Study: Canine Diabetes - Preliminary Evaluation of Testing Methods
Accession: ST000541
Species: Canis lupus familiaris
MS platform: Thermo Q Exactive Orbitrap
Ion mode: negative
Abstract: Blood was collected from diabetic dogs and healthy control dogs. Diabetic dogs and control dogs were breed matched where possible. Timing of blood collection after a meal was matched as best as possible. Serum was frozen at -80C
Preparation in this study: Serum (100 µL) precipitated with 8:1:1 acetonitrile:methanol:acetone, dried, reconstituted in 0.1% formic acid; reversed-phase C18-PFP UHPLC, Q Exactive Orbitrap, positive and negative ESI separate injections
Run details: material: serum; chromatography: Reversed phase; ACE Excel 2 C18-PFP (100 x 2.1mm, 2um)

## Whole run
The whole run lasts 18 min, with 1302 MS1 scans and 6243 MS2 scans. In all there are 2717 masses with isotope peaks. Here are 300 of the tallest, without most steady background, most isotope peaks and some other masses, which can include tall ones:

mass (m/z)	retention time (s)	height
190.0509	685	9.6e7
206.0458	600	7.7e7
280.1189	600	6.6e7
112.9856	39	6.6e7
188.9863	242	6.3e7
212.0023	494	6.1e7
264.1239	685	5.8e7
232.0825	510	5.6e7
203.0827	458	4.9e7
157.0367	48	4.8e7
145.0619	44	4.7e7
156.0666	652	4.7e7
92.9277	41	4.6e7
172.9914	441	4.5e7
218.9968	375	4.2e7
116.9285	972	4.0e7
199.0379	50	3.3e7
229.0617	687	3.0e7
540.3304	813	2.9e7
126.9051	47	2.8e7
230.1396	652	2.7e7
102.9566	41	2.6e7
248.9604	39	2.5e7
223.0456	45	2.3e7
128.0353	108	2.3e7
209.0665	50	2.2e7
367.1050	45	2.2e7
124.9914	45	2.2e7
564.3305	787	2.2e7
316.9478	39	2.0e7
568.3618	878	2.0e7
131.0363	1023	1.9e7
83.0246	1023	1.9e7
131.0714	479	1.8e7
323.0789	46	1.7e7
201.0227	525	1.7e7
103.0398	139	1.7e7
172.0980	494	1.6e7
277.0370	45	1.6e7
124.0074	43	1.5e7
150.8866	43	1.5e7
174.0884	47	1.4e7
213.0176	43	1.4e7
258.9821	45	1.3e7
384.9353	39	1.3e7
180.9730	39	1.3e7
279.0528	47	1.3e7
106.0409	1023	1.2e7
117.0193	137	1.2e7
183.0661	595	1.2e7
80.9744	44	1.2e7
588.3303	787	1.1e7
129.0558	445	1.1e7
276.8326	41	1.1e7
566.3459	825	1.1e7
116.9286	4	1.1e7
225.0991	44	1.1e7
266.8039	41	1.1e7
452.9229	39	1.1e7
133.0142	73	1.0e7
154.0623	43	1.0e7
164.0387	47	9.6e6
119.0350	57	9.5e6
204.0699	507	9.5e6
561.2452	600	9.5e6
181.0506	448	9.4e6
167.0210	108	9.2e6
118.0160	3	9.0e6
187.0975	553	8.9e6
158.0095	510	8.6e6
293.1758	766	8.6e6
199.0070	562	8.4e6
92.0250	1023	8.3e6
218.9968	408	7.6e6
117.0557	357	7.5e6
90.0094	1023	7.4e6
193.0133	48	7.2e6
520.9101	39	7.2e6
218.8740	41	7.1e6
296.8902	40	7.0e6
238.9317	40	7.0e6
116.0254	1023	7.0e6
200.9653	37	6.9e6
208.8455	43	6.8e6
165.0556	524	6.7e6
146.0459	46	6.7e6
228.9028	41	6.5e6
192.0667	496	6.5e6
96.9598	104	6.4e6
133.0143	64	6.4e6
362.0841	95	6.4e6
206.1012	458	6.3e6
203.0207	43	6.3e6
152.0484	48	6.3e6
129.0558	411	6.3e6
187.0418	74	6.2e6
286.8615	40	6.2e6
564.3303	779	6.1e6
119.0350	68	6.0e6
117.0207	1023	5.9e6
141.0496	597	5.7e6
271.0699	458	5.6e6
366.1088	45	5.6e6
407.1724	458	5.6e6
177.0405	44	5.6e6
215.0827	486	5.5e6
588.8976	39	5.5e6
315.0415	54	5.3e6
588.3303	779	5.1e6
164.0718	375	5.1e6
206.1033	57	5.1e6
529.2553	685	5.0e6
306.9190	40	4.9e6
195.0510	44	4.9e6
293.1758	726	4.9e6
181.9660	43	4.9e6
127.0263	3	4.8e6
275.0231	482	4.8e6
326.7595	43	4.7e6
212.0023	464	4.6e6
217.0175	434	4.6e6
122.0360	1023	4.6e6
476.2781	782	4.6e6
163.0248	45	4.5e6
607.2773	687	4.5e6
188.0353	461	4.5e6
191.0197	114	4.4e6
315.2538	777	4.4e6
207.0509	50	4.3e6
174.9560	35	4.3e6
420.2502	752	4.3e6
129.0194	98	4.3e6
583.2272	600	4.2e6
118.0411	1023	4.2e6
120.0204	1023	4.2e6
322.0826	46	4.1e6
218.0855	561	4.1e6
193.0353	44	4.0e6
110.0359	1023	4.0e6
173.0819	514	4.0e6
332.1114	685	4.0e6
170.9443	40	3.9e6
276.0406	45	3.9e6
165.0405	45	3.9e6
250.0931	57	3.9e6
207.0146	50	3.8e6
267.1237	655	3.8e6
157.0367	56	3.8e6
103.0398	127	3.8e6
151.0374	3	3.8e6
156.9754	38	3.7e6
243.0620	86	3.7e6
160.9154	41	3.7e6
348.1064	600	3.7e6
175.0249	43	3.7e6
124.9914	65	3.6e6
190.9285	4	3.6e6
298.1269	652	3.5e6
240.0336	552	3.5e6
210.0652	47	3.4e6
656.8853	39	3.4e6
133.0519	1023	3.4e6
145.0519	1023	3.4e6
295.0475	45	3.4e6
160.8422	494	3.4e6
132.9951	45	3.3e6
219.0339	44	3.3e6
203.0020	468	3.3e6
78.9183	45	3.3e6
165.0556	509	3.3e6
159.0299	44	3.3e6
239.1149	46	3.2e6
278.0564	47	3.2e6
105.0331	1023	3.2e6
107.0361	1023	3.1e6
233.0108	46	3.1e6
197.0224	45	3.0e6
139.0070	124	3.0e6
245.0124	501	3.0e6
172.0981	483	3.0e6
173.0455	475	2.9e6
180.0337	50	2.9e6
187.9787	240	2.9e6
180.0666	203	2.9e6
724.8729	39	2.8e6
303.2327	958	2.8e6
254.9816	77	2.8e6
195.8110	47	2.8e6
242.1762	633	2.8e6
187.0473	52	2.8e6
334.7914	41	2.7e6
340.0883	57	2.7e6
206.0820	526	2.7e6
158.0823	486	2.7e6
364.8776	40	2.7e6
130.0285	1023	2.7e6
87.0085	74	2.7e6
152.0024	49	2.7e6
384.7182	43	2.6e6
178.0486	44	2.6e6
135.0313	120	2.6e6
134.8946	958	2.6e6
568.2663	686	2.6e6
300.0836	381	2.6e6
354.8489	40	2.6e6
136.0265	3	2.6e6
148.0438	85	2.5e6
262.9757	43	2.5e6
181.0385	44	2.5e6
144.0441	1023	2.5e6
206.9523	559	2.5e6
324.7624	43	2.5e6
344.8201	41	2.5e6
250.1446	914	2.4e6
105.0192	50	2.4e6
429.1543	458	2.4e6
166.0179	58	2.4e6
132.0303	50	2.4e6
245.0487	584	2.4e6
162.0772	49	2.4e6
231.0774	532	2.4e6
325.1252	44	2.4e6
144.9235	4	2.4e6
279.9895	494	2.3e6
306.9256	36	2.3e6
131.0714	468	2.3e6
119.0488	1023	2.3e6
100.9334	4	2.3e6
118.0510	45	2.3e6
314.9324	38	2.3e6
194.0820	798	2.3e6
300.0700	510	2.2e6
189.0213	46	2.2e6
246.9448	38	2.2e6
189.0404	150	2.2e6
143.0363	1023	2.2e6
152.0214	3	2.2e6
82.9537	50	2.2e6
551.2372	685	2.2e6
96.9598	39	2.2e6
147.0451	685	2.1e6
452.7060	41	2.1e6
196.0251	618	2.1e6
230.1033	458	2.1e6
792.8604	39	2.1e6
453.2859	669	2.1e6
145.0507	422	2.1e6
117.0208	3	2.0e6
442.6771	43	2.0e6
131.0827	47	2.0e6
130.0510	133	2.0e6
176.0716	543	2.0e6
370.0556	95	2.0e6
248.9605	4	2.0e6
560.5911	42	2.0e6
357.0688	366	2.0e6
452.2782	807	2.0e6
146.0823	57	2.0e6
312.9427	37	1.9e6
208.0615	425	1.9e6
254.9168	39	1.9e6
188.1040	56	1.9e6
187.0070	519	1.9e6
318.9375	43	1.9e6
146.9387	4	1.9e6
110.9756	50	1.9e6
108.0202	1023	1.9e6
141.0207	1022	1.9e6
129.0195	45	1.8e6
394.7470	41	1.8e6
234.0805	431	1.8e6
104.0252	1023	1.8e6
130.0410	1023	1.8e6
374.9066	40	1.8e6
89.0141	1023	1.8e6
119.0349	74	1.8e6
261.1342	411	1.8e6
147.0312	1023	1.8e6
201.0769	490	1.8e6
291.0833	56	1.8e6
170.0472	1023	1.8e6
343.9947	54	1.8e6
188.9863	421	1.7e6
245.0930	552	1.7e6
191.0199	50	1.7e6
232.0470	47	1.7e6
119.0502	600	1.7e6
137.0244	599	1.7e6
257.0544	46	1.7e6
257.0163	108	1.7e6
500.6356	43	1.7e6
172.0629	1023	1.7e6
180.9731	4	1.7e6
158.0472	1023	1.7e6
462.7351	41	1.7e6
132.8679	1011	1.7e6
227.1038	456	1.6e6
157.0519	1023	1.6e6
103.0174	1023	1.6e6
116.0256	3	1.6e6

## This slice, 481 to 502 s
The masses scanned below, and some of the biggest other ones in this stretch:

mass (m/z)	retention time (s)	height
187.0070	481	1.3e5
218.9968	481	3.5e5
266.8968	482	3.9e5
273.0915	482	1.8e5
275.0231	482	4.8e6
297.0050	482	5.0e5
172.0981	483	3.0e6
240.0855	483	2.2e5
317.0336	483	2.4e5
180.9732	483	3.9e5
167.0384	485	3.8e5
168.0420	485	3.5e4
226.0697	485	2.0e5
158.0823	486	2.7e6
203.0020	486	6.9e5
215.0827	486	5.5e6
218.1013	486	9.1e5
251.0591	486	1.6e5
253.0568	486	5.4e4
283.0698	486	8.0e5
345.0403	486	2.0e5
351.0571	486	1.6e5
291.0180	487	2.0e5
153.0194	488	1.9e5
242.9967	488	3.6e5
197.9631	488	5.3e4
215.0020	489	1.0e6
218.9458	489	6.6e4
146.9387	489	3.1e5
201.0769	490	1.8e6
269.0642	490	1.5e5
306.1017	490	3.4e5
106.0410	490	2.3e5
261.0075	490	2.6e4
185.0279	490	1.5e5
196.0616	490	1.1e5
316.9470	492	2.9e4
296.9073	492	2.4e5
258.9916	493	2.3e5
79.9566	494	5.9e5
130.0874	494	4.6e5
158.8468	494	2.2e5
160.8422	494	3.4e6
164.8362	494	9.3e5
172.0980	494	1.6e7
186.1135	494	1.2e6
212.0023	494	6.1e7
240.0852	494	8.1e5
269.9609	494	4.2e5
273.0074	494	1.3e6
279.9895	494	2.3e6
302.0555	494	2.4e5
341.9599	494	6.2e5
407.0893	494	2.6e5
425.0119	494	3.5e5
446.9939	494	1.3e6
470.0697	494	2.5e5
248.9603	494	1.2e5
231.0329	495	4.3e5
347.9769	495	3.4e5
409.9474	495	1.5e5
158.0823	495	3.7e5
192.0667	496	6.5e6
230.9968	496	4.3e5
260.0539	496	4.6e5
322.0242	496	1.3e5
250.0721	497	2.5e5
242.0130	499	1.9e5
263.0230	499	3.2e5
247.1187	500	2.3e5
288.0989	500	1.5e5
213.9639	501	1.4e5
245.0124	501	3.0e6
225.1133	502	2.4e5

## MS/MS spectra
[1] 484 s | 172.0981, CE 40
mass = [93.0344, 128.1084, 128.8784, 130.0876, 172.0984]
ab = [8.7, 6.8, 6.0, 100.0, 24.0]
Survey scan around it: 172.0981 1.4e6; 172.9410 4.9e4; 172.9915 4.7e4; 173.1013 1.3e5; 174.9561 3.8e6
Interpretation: [M-H]- of C8H15NO3; a weak lead is N-acetyl-l-leucine, CC(=O)NC(CC(C)C)C(=O)O or something close to it. Estimated probability 0.52. Class: Carboxylic acids and derivatives.
Annotated peaks:
172.0984 C8H14NO3- (precursor)
130.0876 C6H12NO2- loss of C2H2O
128.1084 C7H14NO- loss of CO2
93.0344 C6H5O-

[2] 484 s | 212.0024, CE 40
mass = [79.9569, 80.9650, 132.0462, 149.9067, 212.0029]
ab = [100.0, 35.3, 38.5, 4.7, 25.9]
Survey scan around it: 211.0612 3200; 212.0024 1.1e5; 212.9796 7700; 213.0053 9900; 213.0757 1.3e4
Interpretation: [M-H]- of C8H7NO4S; best candidate, uncertain: Indoxyl sulfate, O=S(=O)(O)Oc1c[nH]c2ccccc12. Estimated probability 0.65. Class: Organic sulfuric acids and derivatives.
Annotated peaks:
212.0029 C8H6NO4S- (precursor)
132.0462 C8H6NO- loss of SO3
80.9650 HO3S-
Possible structures for C8H7NO4S [M-H]- (probability):
Indoxyl sulfate, O=S(=O)(O)Oc1c[nH]c2ccccc12 0.65
O=S(=O)(O)Oc1ccc2[nH]ccc2c1 (in silico) 0.03
other 0.32

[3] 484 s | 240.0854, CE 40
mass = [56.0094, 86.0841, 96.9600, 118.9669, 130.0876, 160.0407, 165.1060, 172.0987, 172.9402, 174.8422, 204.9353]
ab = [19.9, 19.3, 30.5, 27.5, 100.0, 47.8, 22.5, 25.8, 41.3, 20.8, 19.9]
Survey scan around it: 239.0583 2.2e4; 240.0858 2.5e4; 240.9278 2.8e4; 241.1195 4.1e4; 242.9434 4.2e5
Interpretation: Appears at about the same time as scan 1, and the two masses fit one molecule, C8H15NO3, as [M-H]- there and [M-H+HCOONa]- here. So this ion is probably C9H15NNaO5-.

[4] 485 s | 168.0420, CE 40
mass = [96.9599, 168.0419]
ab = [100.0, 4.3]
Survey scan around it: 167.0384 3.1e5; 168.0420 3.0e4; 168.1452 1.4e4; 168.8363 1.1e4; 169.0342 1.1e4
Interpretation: Tentative composition C5H11O4S-. What was isolated is the M+1 isotope of that ion. Estimated probability 0.75. The spectrum may be mixed.

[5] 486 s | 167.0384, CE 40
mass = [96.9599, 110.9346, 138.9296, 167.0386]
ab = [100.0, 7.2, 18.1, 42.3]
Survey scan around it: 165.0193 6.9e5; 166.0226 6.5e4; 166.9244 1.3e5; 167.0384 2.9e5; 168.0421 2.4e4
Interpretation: Ion C5H11O4S-, likely [M-H]- of C5H12O4S; structure open. Estimated probability 0.99.
Annotated peaks:
167.0386 C5H11O4S- (precursor)
96.9599 HO4S- loss of C5H10
Possible structures for C5H12O4S [M-H]- (probability):
1-pentanol sulfate, CCCCCOS(=O)(=O)O 0.13
other 0.87

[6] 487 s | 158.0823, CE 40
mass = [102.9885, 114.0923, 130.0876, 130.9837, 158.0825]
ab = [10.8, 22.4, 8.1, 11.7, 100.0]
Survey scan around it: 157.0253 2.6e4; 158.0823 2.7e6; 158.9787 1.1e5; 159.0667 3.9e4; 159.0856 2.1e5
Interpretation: Ion C7H12NO3-, likely [M-H]- of C7H13NO3; structure open. Estimated probability 0.99.
Annotated peaks:
158.0825 C7H12NO3- (precursor)
130.0876 C6H12NO2- loss of CO
114.0923 C6H12NO- loss of CO2
Possible structures for C7H13NO3 [M-H]- (probability):
3-amino-5-methyl-2-oxohexanoic acid, CC(C)CC(N)C(=O)C(=O)O 0.18
2-formamido-4-methylpentanoic acid, CC(C)CC(NC=O)C(=O)O 0.16
2-formamido-3-methylpentanoic acid, CCC(C)C(NC=O)C(=O)O 0.06
3-amino-4-methyl-2-oxohexanoic acid, CCC(C)C(N)C(=O)C(=O)O 0.06
2-(2-methylbutylamino)-2-oxoacetic acid, CCC(C)CNC(=O)C(=O)O 0.06
other 0.48

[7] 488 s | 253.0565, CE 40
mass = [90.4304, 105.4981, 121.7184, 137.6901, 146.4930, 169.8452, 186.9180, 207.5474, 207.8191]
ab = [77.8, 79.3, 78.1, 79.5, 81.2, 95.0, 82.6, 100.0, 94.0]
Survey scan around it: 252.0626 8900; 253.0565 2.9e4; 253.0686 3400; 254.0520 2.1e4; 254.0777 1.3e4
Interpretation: Tentative composition C8H13O9-. This ion alone may not settle the call. Much of the strong signal is not assigned to this ion.

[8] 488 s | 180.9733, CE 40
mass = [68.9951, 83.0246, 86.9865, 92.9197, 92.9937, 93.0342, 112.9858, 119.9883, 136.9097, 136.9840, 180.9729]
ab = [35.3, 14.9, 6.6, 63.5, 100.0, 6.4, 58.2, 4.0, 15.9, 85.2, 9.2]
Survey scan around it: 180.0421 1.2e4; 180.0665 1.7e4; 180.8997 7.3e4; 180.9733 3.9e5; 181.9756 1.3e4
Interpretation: Reads as inorganic or metal-containing ion. Estimated probability 0.80.

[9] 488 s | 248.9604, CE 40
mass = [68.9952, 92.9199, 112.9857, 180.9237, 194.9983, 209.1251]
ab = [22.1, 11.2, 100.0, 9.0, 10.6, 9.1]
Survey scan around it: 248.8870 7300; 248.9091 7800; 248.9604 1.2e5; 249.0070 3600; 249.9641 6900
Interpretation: Reads as inorganic or metal-containing ion. Estimated probability 0.80.

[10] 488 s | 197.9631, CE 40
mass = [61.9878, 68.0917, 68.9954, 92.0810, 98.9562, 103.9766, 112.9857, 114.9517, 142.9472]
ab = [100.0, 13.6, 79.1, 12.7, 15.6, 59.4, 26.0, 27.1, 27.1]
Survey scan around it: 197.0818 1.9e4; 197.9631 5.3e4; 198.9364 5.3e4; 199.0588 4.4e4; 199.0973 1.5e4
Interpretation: Probably not a sample metabolite as such: salt cluster ion, C2NO5F3Na-. Estimated probability 0.97.

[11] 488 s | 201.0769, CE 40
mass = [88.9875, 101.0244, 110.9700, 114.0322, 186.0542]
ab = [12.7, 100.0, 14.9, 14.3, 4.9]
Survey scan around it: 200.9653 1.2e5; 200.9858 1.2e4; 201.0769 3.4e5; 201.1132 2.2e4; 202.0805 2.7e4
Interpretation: Ion formula C9H13O5-; adduct and structure open. Estimated probability 0.96.
Annotated peaks:
101.0244 C4H5O3-
88.9875 C2HO4-

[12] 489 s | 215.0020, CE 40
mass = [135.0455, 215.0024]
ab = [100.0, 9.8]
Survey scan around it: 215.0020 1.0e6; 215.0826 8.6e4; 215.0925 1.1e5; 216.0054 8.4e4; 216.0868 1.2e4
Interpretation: Ion C8H7O5S-, likely [M-H]- of C8H8O5S; structure open. Estimated probability 0.84.
Annotated peaks:
215.0024 C8H7O5S- (precursor)
135.0455 C8H7O2- loss of SO3

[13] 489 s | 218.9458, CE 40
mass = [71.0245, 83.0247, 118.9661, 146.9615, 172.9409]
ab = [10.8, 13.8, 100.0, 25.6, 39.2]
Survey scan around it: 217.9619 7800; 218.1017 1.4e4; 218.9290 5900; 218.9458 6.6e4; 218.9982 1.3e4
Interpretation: Reads as inorganic or metal-containing ion. Estimated probability 0.80.

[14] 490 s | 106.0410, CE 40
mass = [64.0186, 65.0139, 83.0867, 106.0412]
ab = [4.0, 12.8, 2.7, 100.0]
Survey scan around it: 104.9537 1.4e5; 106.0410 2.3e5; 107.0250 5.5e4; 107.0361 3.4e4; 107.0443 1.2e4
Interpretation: Ion C5H4N3-, likely [M-H]- of C5H5N3; structure open. Estimated probability 0.94.
Annotated peaks:
106.0412 C5H4N3- (precursor)
65.0139 C3HN2- loss of C2H3N
64.0186 C4H2N- loss of CH2N2

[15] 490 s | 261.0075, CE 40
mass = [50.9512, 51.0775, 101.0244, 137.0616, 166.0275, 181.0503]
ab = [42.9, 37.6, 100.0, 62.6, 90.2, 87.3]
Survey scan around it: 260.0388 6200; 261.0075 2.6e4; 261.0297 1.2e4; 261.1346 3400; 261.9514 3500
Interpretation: Ion formula C9H9O7S-; adduct and structure open. This ion alone may not settle the call. Estimated probability 0.95.
Annotated peaks:
181.0503 C9H9O4- loss of SO3
166.0275 C8H6O4-•
137.0616 C8H9O2-
101.0244 C4H5O3-

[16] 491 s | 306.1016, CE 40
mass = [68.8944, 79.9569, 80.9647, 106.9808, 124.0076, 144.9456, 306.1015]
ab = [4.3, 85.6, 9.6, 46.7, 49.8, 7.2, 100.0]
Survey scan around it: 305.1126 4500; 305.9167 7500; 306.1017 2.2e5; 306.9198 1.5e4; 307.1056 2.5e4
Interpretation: Ion C12H20NO6S-, likely [M-H]- of C12H21NO6S; structure open. Estimated probability 0.95.
Annotated peaks:
306.1015 C12H20NO6S- (precursor)
124.0076 C2H6NO3S-
106.9808 C2H3O3S-
80.9647 HO3S-

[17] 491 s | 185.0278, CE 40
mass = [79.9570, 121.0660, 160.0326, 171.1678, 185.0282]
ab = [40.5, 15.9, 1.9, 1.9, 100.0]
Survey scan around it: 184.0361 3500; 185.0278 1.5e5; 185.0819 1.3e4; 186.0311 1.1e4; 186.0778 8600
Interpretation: Ion C8H9O3S-, likely [M-H]- of C8H10O3S; structure open. Estimated probability 0.94.
Annotated peaks:
185.0282 C8H9O3S- (precursor)
121.0660 C8H9O- loss of O2S

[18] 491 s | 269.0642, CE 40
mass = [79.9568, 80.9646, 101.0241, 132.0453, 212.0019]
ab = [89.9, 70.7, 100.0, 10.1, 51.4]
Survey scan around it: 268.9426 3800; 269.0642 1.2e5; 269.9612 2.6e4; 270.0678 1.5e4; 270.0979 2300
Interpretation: Tentative composition C10H14NaO7-. This ion alone may not settle the call. Much of the strong signal is not assigned to this ion.

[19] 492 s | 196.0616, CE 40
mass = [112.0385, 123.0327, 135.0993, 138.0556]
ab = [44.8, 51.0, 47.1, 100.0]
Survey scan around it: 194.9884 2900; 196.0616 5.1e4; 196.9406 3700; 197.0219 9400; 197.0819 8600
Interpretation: Ion C9H10NO4-, likely [M-H]- of C9H11NO4; structure open. Estimated probability 0.75.
Annotated peaks:
138.0556 C7H8NO2- loss of C2H2O2
123.0327 C6H5NO2-•

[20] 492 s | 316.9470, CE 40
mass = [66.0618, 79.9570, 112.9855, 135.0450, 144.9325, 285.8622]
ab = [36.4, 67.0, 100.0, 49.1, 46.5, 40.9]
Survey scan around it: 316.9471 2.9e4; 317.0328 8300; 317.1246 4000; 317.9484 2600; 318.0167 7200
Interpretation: Reads as inorganic or metal-containing ion. Estimated probability 0.65.

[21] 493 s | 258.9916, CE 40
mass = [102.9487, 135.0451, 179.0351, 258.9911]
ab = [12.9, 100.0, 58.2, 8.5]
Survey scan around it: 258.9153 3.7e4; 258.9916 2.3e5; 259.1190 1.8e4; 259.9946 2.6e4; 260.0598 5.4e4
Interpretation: Ion C9H7O7S-, likely [M-H]- of C9H8O7S; structure open. Estimated probability 0.98.
Annotated peaks:
258.9911 C9H7O7S- (precursor)
179.0351 C9H7O4- loss of SO3
135.0451 C8H7O2-
Possible structures for C9H8O7S [M-H]- (probability):
caffeic acid 3-sulfate, O=C(O)C=Cc1ccc(O)c(OS(=O)(=O)O)c1 0.12
Caffeic acid 4-O-sulfate, O=C(O)C=Cc1ccc(OS(=O)(=O)O)c(O)c1 0.11
other 0.77

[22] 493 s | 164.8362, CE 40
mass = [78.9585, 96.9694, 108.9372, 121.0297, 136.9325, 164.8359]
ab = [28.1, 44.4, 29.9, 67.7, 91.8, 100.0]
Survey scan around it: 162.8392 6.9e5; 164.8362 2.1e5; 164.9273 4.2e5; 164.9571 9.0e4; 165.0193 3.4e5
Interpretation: Reads as inorganic or metal-containing ion. Estimated probability 0.80. The spectrum may be mixed.

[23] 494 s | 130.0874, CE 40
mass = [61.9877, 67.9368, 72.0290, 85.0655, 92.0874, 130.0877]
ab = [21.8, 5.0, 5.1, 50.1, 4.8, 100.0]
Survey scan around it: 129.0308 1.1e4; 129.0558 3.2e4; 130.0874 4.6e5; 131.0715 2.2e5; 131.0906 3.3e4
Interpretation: Ion formula C6H12NO2-; adduct and structure open. Estimated probability 1.00.
Annotated peaks:
130.0877 C6H12NO2- (precursor)
85.0655 C5H9O- loss of CH3NO

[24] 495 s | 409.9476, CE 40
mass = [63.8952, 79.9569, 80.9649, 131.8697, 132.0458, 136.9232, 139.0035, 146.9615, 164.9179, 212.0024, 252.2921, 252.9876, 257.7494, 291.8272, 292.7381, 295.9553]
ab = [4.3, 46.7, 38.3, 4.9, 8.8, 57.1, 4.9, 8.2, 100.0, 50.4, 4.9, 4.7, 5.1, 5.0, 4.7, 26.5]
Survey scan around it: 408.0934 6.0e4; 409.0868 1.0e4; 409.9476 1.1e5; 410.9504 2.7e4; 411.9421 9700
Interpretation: Reads as inorganic or metal-containing ion. Estimated probability 0.80.

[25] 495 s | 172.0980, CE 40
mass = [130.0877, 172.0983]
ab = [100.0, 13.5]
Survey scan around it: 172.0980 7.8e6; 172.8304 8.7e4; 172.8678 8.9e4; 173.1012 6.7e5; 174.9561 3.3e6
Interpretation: Ion C8H14NO3-, likely [M-H]- of C8H15NO3; structure open. Estimated probability 0.99.
Annotated peaks:
172.0983 C8H14NO3- (precursor)
130.0877 C6H12NO2- loss of C2H2O
Possible structures for C8H15NO3 [M-H]- (probability):
N-acetyl-l-leucine, CC(=O)NC(CC(C)C)C(=O)O 0.31
N-Acetyl-allo-isoleucine, CCC(C)C(NC(C)=O)C(=O)O 0.07
N-acetyl-d-norleucine, CCCCC(NC(C)=O)C(=O)O 0.04
other 0.58

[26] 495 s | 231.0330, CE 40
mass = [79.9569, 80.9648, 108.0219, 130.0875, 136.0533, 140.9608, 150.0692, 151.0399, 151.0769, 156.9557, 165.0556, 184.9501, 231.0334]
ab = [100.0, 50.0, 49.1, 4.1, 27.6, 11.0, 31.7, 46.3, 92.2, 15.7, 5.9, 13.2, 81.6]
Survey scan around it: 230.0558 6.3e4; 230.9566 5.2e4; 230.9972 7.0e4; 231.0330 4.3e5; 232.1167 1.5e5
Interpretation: Ion C9H11O5S-, likely [M-H]- of C9H12O5S; structure open. Estimated probability 0.99.
Annotated peaks:
231.0334 C9H11O5S- (precursor)
165.0556 C9H9O3- loss of H2O2S
151.0769 C9H11O2- loss of SO3
151.0399 C8H7O3- loss of CH4O2S
150.0692 C9H10O2-•
136.0533 C8H8O2-•
108.0219 C6H4O2-•
80.9648 HO3S-

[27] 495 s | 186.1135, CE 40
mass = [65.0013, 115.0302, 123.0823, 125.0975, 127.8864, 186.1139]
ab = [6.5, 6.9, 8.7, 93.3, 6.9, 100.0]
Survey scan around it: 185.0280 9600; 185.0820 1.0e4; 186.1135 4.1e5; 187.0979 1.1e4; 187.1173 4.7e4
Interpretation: Ion C9H16NO3-, likely [M-H]- of C9H17NO3; structure open. Estimated probability 0.90.
Annotated peaks:
186.1139 C9H16NO3- (precursor)
125.0975 C8H13O- loss of CH3NO2
123.0823 C8H11O- loss of CH5NO2
Possible structures for C9H17NO3 [M-H]- (probability):
2-Amino-8-oxononanoic acid, CC(=O)CCCCCC(N)C(=O)O 0.14
9-amino-9-oxononanoic acid, NC(=O)CCCCCCCC(=O)O 0.04
other 0.82

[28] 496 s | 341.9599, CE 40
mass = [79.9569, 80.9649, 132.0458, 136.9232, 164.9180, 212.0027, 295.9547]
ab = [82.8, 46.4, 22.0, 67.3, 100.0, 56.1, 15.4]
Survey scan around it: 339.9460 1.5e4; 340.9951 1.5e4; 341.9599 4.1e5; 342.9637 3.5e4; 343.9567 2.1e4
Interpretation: Reads as inorganic or metal-containing ion. Estimated probability 0.80.

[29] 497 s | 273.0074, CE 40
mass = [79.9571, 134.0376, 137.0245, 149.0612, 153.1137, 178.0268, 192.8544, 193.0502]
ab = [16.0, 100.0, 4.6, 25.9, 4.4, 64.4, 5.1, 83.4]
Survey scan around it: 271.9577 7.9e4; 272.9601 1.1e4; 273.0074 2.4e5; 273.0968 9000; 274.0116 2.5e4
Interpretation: [M-H]- of C10H10O7S; best candidate, uncertain: ferulic acid 4-sulfate, COc1cc(C=CC(=O)O)ccc1OS(=O)(=O)O. Estimated probability 0.55.
Annotated peaks:
193.0502 C10H9O4- loss of SO3
178.0268 C9H6O4-•
149.0612 C9H9O2-
137.0245 C7H5O3-
134.0376 C8H6O2-•
Possible structures for C10H10O7S [M-H]- (probability):
ferulic acid 4-sulfate, COc1cc(C=CC(=O)O)ccc1OS(=O)(=O)O 0.55
Isoferulic acid 3-sulfate, COc1ccc(C=CC(=O)O)cc1OS(=O)(=O)O 0.09
other 0.36

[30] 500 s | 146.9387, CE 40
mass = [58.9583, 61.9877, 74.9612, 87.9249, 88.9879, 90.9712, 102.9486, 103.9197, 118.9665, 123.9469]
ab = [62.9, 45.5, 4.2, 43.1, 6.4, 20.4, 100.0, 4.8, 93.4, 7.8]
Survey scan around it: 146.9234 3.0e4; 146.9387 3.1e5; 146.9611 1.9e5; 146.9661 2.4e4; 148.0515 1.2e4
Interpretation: Reads as inorganic or metal-containing ion. Estimated probability 0.80.

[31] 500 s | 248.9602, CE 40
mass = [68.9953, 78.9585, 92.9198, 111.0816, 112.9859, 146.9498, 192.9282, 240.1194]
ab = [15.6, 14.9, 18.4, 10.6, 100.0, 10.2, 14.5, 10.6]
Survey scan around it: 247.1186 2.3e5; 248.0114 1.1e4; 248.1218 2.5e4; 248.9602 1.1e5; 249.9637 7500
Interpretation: Reads as inorganic or metal-containing ion. Estimated probability 0.80.

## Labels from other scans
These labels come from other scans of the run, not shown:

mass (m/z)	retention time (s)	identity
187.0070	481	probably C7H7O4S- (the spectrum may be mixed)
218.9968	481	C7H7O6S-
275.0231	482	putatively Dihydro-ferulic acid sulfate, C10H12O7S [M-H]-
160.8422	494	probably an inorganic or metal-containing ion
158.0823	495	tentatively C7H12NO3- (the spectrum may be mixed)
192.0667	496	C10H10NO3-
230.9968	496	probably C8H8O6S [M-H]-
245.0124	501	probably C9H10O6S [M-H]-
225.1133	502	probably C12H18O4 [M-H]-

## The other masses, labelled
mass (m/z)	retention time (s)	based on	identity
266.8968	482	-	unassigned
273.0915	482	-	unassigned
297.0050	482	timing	probably [M+Na-2H]- of the molecule that gives 275.0231 (putatively Dihydro-ferulic acid sulfate)
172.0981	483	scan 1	tentatively N-acetyl-l-leucine or an isomer, C8H15NO3 [M-H]-
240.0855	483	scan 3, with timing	probably [M-H+HCOONa]- of the molecule that gives 172.0981 (tentatively N-acetyl-l-leucine or an isomer)
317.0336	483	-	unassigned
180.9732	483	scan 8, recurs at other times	probably an inorganic or metal-containing ion (perhaps background, or a peak's tail)
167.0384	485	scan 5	probably C5H12O4S [M-H]-
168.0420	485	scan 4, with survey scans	probably an isotope peak of 167.0384
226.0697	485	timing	probably [M-H+HCOONa]- of the molecule that gives 158.0823 (C7H13NO3)
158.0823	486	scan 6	probably C7H13NO3 [M-H]-
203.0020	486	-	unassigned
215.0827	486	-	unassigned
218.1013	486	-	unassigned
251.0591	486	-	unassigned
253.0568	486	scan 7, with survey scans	probably an isotope peak of 251.0591, and not the ion that its scan alone suggests
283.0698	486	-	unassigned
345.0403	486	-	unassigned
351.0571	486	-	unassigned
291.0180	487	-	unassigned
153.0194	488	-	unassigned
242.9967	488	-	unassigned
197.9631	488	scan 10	probably a salt cluster ion
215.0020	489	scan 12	probably C8H8O5S [M-H]-
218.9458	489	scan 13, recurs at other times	probably an inorganic or metal-containing ion (perhaps background, or a peak's tail)
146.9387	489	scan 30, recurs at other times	probably an inorganic or metal-containing ion (perhaps background, or a peak's tail)
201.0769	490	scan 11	C9H13O5-
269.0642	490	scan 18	tentatively C10H14NaO7- (the spectrum may be mixed)
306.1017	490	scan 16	probably C12H21NO6S [M-H]-
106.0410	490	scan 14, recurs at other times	probably C5H5N3 [M-H]- (perhaps background, or a peak's tail)
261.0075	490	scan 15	probably C9H9O7S-
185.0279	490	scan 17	probably C8H10O3S [M-H]-
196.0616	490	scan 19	probably C9H11NO4 [M-H]-
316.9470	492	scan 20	probably an inorganic or metal-containing ion
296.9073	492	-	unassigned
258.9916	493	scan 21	probably C9H8O7S [M-H]-
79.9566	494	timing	probably an in-source fragment of the molecule that gives 212.0023 (tentatively Indoxyl sulfate)
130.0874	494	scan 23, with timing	C6H12NO2-, probably an in-source fragment of the molecule that gives 172.0980 (C8H15NO3)
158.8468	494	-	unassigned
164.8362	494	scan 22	probably an inorganic or metal-containing ion
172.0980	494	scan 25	probably C8H15NO3 [M-H]-
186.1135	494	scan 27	probably C9H17NO3 [M-H]-
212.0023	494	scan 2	tentatively Indoxyl sulfate, C8H7NO4S [M-H]-
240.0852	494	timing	probably [M-H+HCOONa]- of the molecule that gives 172.0980 (C8H15NO3)
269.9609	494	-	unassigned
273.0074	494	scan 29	tentatively ferulic acid 4-sulfate, C10H10O7S [M-H]-
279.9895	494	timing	probably [M-H+HCOONa]- of the molecule that gives 212.0023 (tentatively Indoxyl sulfate)
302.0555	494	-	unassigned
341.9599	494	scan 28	probably an inorganic or metal-containing ion
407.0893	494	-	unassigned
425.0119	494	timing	probably [2M-H]- of the molecule that gives 212.0023 (tentatively Indoxyl sulfate)
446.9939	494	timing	probably [2M+Na-2H]- of the molecule that gives 212.0023 (tentatively Indoxyl sulfate)
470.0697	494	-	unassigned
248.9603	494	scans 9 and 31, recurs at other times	probably an inorganic or metal-containing ion (perhaps background, or a peak's tail)
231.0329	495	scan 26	probably C9H12O5S [M-H]-
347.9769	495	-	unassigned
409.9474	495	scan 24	probably an inorganic or metal-containing ion
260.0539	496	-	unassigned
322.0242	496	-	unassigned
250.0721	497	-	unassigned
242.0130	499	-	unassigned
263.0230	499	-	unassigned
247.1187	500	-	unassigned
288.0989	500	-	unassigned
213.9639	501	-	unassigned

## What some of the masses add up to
- At 482 s, 2 masses probably come from one molecule, putatively Dihydro-ferulic acid sulfate (C10H12O7S): 275.0231 [M-H]- and 297.0050 [M+Na-2H]-.
- At 483 s, 2 masses probably come from one molecule, tentatively N-acetyl-l-leucine or an isomer (C8H15NO3): 172.0981 [M-H]- and 240.0855 [M-H+HCOONa]-.
- At 486 s, 2 masses probably come from one molecule, C7H13NO3: 158.0823 [M-H]- and 226.0697 [M-H+HCOONa]-.
- At 494 s, 5 masses probably come from one molecule, tentatively Indoxyl sulfate (C8H7NO4S): 212.0023 [M-H]-, 279.9895 [M-H+HCOONa]-, 425.0119 [2M-H]-, 446.9939 [2M+Na-2H]- and 79.9566 fragment.
- At 494 s, 3 masses probably come from one molecule, C8H15NO3: 172.0980 [M-H]-, 240.0852 [M-H+HCOONa]- and 130.0874 fragment.